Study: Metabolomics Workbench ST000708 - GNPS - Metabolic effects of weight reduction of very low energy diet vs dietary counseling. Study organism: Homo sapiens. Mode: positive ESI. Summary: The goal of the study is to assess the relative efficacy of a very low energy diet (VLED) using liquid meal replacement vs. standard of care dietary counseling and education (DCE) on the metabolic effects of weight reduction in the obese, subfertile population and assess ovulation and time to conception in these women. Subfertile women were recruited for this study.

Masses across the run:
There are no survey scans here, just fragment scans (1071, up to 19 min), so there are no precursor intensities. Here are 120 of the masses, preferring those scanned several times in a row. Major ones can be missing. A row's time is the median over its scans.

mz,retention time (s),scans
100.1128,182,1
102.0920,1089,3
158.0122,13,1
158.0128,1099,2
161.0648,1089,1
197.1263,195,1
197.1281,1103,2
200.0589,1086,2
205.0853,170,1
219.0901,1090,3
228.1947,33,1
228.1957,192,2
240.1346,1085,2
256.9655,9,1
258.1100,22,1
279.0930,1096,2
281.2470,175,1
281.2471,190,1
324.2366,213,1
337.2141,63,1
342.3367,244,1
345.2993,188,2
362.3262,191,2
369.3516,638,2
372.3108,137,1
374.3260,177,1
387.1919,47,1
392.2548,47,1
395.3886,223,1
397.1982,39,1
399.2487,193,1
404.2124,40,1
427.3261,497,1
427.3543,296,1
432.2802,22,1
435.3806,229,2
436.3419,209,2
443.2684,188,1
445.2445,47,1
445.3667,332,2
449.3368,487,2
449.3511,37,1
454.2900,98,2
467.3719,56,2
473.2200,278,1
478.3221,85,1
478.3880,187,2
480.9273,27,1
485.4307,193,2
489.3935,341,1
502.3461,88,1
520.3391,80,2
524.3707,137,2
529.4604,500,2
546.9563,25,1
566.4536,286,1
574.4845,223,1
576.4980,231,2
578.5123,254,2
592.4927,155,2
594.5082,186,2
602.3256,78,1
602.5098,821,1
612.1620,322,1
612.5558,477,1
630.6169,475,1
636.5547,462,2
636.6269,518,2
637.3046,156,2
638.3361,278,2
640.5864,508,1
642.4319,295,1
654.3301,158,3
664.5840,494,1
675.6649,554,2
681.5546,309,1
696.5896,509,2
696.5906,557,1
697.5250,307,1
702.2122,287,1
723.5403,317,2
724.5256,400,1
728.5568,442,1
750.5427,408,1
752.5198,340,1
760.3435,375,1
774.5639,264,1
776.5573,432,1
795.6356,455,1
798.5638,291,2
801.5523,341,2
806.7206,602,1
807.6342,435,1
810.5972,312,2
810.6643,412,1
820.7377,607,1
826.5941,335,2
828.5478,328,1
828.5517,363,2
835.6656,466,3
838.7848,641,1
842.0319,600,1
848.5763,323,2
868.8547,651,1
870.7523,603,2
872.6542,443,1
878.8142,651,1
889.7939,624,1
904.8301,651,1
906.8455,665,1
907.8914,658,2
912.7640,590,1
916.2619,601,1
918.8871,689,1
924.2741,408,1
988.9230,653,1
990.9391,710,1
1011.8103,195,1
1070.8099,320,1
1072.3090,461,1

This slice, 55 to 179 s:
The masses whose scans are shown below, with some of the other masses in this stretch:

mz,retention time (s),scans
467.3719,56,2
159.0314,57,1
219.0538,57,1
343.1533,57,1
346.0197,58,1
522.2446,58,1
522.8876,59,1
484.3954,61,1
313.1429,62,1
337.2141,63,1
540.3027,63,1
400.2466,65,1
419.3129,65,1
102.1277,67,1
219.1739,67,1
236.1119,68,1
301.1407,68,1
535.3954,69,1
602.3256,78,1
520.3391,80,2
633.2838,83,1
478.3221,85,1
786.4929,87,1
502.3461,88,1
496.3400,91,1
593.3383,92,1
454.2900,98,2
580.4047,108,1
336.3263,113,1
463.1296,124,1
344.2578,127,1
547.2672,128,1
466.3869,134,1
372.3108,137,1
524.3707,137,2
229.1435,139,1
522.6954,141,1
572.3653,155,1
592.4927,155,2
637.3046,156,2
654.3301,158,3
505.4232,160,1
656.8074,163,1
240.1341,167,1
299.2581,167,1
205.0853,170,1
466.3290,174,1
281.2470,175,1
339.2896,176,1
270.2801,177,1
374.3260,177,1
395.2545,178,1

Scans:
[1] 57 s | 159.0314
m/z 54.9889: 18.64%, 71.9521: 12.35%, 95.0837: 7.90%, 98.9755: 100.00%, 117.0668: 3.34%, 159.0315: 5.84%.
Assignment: Reads as inorganic or metal-containing ion. Estimated probability 0.80.

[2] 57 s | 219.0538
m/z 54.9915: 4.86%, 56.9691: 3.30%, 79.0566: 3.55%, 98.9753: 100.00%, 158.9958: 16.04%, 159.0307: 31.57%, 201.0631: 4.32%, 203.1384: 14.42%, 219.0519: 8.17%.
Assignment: Reads as metal adduct ion. Estimated probability 0.60.

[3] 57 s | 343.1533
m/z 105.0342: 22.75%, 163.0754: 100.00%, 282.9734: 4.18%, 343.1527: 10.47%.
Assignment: [M+H]+ of C20H22O5; best candidate, uncertain: Di(propylene glycol) dibenzoate, CC(COCC(C)OC(=O)c1ccccc1)OC(=O)c1ccccc1. Estimated probability 0.69. Class: Benzene and substituted derivatives.
Possible structures for C20H22O5 [M+H]+ (probability): Di(propylene glycol) dibenzoate, CC(COCC(C)OC(=O)c1ccccc1)OC(=O)c1ccccc1, p=0.69; 2-(2-benzoyloxypropoxy)propyl benzoate, CC(COC(=O)c1ccccc1)OCC(C)OC(=O)c1ccccc1, p=0.09; 3-(3-benzoyloxypropoxy)propyl benzoate, O=C(OCCCOCCCOC(=O)c1ccccc1)c1ccccc1, p=0.08; 2-(1-benzoyloxypropan-2-yloxy)propyl benzoate, CC(COC(=O)c1ccccc1)OC(C)COC(=O)c1ccccc1, p=0.08; other, p=0.06
Assigned peaks: 343.1527 precursor; 163.0754 C10H11O2+; 105.0342 C7H5O+

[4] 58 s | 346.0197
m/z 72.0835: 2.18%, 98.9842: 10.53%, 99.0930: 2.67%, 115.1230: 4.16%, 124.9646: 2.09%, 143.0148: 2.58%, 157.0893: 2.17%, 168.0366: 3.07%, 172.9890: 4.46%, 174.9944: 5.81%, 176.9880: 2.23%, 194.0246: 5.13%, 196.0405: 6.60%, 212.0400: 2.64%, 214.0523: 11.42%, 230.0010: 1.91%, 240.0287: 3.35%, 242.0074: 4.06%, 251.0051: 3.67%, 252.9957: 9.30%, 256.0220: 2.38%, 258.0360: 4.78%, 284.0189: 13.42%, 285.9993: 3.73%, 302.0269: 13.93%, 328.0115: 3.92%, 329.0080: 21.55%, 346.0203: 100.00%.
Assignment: Reads as metal adduct ion. Estimated probability 0.65.

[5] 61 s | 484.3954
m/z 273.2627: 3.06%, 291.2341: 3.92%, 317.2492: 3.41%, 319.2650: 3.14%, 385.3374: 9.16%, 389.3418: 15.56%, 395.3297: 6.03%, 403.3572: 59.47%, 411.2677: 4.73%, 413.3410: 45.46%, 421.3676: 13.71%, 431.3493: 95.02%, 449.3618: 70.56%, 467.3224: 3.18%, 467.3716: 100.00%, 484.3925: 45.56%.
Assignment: Ion formula probably C28H54NO5+. Estimated probability 0.69.
Assigned peaks: 467.3716 C28H51O5+; 449.3618 C28H49O4+; 421.3676 C27H49O3+; 413.3410 C28H45O2+; 403.3572 C27H47O2+; 395.3297 C28H43O+; 389.3418 C26H45O2+

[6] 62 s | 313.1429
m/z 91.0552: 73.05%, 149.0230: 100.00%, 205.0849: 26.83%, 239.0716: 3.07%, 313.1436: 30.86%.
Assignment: [M+H]+ of C19H20O4; probably Benzyl butyl phthalate, CCCCOC(=O)c1ccccc1C(=O)OCc1ccccc1 or a near isomer. Estimated probability 0.81. Class: Benzene and substituted derivatives.
Possible structures for C19H20O4 [M+H]+ (probability): Benzyl butyl phthalate, CCCCOC(=O)c1ccccc1C(=O)OCc1ccccc1, p=0.45; other, p=0.55
Assigned peaks: 313.1436 precursor; 205.0849 C12H13O3+; 149.0230 C8H5O3+; 91.0552 C7H7+

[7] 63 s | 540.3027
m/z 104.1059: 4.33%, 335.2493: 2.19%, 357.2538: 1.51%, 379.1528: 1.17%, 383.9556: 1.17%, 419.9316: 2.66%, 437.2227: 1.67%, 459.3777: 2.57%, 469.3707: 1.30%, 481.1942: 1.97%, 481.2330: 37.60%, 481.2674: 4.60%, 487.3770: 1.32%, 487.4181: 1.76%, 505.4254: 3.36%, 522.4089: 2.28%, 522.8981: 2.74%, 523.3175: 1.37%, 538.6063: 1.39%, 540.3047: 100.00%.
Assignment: Ion formula probably C26H48NNaO7P+. This scan alone may not settle the call. Estimated probability 0.61.
Assigned peaks: 540.3047 precursor; 481.2674 C24H43NaO6P+; 481.2330 C23H39NaO7P+

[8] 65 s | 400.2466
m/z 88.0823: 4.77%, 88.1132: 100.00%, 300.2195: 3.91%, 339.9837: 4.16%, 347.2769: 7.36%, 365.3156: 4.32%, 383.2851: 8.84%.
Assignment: Ion formula probably C22H35NNaO4+. Another ion of the same compound would help confirm this.

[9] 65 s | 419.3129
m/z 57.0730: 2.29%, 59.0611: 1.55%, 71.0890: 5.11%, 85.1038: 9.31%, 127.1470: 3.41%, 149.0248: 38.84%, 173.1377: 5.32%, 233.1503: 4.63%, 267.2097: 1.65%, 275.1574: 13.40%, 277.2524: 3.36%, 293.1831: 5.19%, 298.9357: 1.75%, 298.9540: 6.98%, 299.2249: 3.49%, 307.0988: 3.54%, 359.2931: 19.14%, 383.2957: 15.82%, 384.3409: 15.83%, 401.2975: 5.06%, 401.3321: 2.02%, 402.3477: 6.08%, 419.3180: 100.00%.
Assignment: The ion is C26H43O4+. This scan alone may not settle the call.

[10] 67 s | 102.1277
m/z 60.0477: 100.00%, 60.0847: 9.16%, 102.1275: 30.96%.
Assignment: Ion formula probably C6H16N+.

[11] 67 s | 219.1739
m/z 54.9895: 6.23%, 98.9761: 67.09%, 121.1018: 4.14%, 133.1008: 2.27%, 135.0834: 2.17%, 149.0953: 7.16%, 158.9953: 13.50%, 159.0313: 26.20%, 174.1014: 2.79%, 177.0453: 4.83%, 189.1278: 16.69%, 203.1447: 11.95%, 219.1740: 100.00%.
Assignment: Ion formula probably C15H23O+. The call may need more than this one scan.

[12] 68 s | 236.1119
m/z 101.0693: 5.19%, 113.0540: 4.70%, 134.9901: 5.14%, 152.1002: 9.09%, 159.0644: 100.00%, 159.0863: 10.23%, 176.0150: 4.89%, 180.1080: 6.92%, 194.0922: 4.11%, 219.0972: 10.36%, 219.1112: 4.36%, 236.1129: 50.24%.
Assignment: Ion formula probably C9H18NO6+. Estimated probability 0.66.
Possible structures for C9H14O6 [M+NH4]+ (probability): triacetin, CC(=O)OCC(COC(C)=O)OC(C)=O, p=0.38; other, p=0.62
Assigned peaks: 236.1129 precursor; 159.0644 C7H11O4+

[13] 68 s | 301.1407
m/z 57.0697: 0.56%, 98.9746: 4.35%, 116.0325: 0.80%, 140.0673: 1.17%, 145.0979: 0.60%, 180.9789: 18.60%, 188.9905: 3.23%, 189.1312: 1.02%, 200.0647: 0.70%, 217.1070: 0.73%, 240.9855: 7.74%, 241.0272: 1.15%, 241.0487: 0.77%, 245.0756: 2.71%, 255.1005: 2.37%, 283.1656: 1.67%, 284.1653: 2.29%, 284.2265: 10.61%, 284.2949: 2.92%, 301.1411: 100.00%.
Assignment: The ion is C16H22NaO4+. Another ion of the same compound would help confirm this.

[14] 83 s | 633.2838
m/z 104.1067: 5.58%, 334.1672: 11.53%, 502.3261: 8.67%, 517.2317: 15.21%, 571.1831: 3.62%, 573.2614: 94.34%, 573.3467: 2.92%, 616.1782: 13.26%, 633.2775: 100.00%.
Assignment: Neutral losses: C2H4O2 to 573.2614. Low-mass fragments fit 104.1067 C5H14NO+.

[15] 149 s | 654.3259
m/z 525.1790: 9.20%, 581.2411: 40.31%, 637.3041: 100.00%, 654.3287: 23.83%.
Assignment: [M+NH4]+ of C33H50O8P2; best candidate, uncertain: CC(C)(C)c1ccc(OP2(=O)OCC3(CO2)COP(=O)(Oc2ccc(C(C)(C)C)cc2C(C)(C)C)OC3)c(C(C)(C)C)c1. Estimated probability 0.64.
Possible structures for C33H50O8P2 [M+NH4]+ (probability): CC(C)(C)c1ccc(OP2(=O)OCC3(CO2)COP(=O)(Oc2ccc(C(C)(C)C)cc2C(C)(C)C)OC3)c(C(C)(C)C)c1, p=0.64; other, p=0.36
Assigned peaks: 654.3287 precursor; 637.3041 C33H51O8P2+; 581.2411 C29H43O8P2+; 525.1790 C25H35O8P2+

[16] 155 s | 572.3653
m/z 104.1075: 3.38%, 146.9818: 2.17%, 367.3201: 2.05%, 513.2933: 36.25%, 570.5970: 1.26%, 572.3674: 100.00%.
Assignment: Likely formula C28H56NO7P ([M+Na]+, ion C28H56NNaO7P+). Estimated probability 0.95. Class: Glycerophospholipids.
Assigned peaks: 572.3674 precursor; 513.2933 C25H47NaO7P+; 146.9818 C2H5NaO4P+; 104.1075 C5H14NO+

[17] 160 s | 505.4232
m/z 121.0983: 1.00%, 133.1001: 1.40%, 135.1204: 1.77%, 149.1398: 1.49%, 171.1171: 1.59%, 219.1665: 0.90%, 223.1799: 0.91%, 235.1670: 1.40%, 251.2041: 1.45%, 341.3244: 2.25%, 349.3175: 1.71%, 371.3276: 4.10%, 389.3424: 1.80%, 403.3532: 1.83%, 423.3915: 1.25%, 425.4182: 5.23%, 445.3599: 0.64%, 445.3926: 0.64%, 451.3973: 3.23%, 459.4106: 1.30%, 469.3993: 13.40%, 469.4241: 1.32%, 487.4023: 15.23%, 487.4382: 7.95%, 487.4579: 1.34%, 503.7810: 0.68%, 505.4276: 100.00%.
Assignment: Low-mass fragments fit 171.1171 C13H15+, 149.1398 C5H17N4O+.

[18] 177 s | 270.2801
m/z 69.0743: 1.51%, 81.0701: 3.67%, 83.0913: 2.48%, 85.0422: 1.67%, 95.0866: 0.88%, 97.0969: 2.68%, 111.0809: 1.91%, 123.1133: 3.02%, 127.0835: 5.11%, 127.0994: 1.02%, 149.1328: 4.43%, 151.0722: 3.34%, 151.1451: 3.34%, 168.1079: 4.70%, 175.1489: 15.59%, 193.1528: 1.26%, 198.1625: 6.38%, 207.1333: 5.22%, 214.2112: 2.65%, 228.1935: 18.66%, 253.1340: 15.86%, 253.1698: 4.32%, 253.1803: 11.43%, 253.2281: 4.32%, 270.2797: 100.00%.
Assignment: Unassigned.

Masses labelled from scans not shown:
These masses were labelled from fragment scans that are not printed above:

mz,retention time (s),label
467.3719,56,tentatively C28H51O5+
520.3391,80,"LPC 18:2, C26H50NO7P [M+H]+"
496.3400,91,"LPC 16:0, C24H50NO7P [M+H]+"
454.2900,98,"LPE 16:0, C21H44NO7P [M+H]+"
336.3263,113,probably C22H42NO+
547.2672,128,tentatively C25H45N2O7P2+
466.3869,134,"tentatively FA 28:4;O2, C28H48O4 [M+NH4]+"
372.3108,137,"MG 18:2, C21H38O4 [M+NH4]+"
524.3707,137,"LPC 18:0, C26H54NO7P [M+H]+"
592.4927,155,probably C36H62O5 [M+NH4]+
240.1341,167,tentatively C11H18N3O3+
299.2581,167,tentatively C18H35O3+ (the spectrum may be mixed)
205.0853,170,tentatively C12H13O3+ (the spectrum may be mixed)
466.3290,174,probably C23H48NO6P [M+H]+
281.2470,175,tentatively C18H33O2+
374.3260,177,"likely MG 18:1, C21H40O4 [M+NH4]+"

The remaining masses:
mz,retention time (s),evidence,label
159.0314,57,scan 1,probably an inorganic or metal-containing ion
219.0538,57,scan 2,probably a metal adduct ion
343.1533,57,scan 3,"tentatively Di(propylene glycol) dibenzoate, C20H22O5 [M+H]+, usually a lab contaminant"
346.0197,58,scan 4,probably a metal adduct ion
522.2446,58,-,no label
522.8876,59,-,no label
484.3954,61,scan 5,tentatively C28H54NO5+
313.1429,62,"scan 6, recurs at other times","likely Benzyl butyl phthalate or an isomer, C19H20O4 [M+H]+, usually a lab contaminant (perhaps background, or a peak's tail)"
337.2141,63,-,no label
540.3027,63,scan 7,tentatively C26H48NNaO7P+
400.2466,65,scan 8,tentatively C22H35NNaO4+
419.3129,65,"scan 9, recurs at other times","probably C26H43O4+ (perhaps background, or a peak's tail)"
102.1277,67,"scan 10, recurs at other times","tentatively C6H16N+ (perhaps background, or a peak's tail)"
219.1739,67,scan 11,tentatively C15H23O+
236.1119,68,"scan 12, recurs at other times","tentatively C9H18NO6+ (perhaps background, or a peak's tail)"
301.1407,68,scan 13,probably C16H22NaO4+
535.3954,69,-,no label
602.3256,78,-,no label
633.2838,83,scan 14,no label
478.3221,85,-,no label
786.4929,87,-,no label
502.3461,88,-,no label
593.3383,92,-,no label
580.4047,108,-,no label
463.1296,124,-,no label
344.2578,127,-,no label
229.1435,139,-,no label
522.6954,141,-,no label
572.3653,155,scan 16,probably C28H56NO7P [M+Na]+
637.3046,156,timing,"probably [M+H]+ of the molecule that gives 654.3301 (C33H50O8P2), usually a lab contaminant"
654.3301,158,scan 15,"tentatively CC(C)(C)c1ccc(OP2(=O)OCC3(CO2)COP(=O)(Oc2ccc(C(C)(C)C)cc2C(C)(C)C)OC3)c(C(C)(C)C)c1, C33H50O8P2 [M+NH4]+, usually a lab contaminant"
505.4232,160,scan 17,no label
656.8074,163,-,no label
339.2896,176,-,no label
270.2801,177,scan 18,no label
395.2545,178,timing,probably [M+K]+ of the molecule that gives 374.3260 (likely MG 18:1)

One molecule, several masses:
- At 158 s, 2 masses probably come from one molecule, tentatively CC(C)(C)c1ccc(OP2(=O)OCC3(CO2)COP(=O)(Oc2ccc(C(C)(C)C)cc2C(C)(C)C)OC3)c(C(C)(C)C)c1 (C33H50O8P2), usually a lab contaminant: 654.3301 [M+NH4]+ and 637.3046 [M+H]+.
- At 177 s, 2 masses probably come from one molecule, likely MG 18:1 (C21H40O4): 374.3260 [M+NH4]+ and 395.2545 [M+K]+.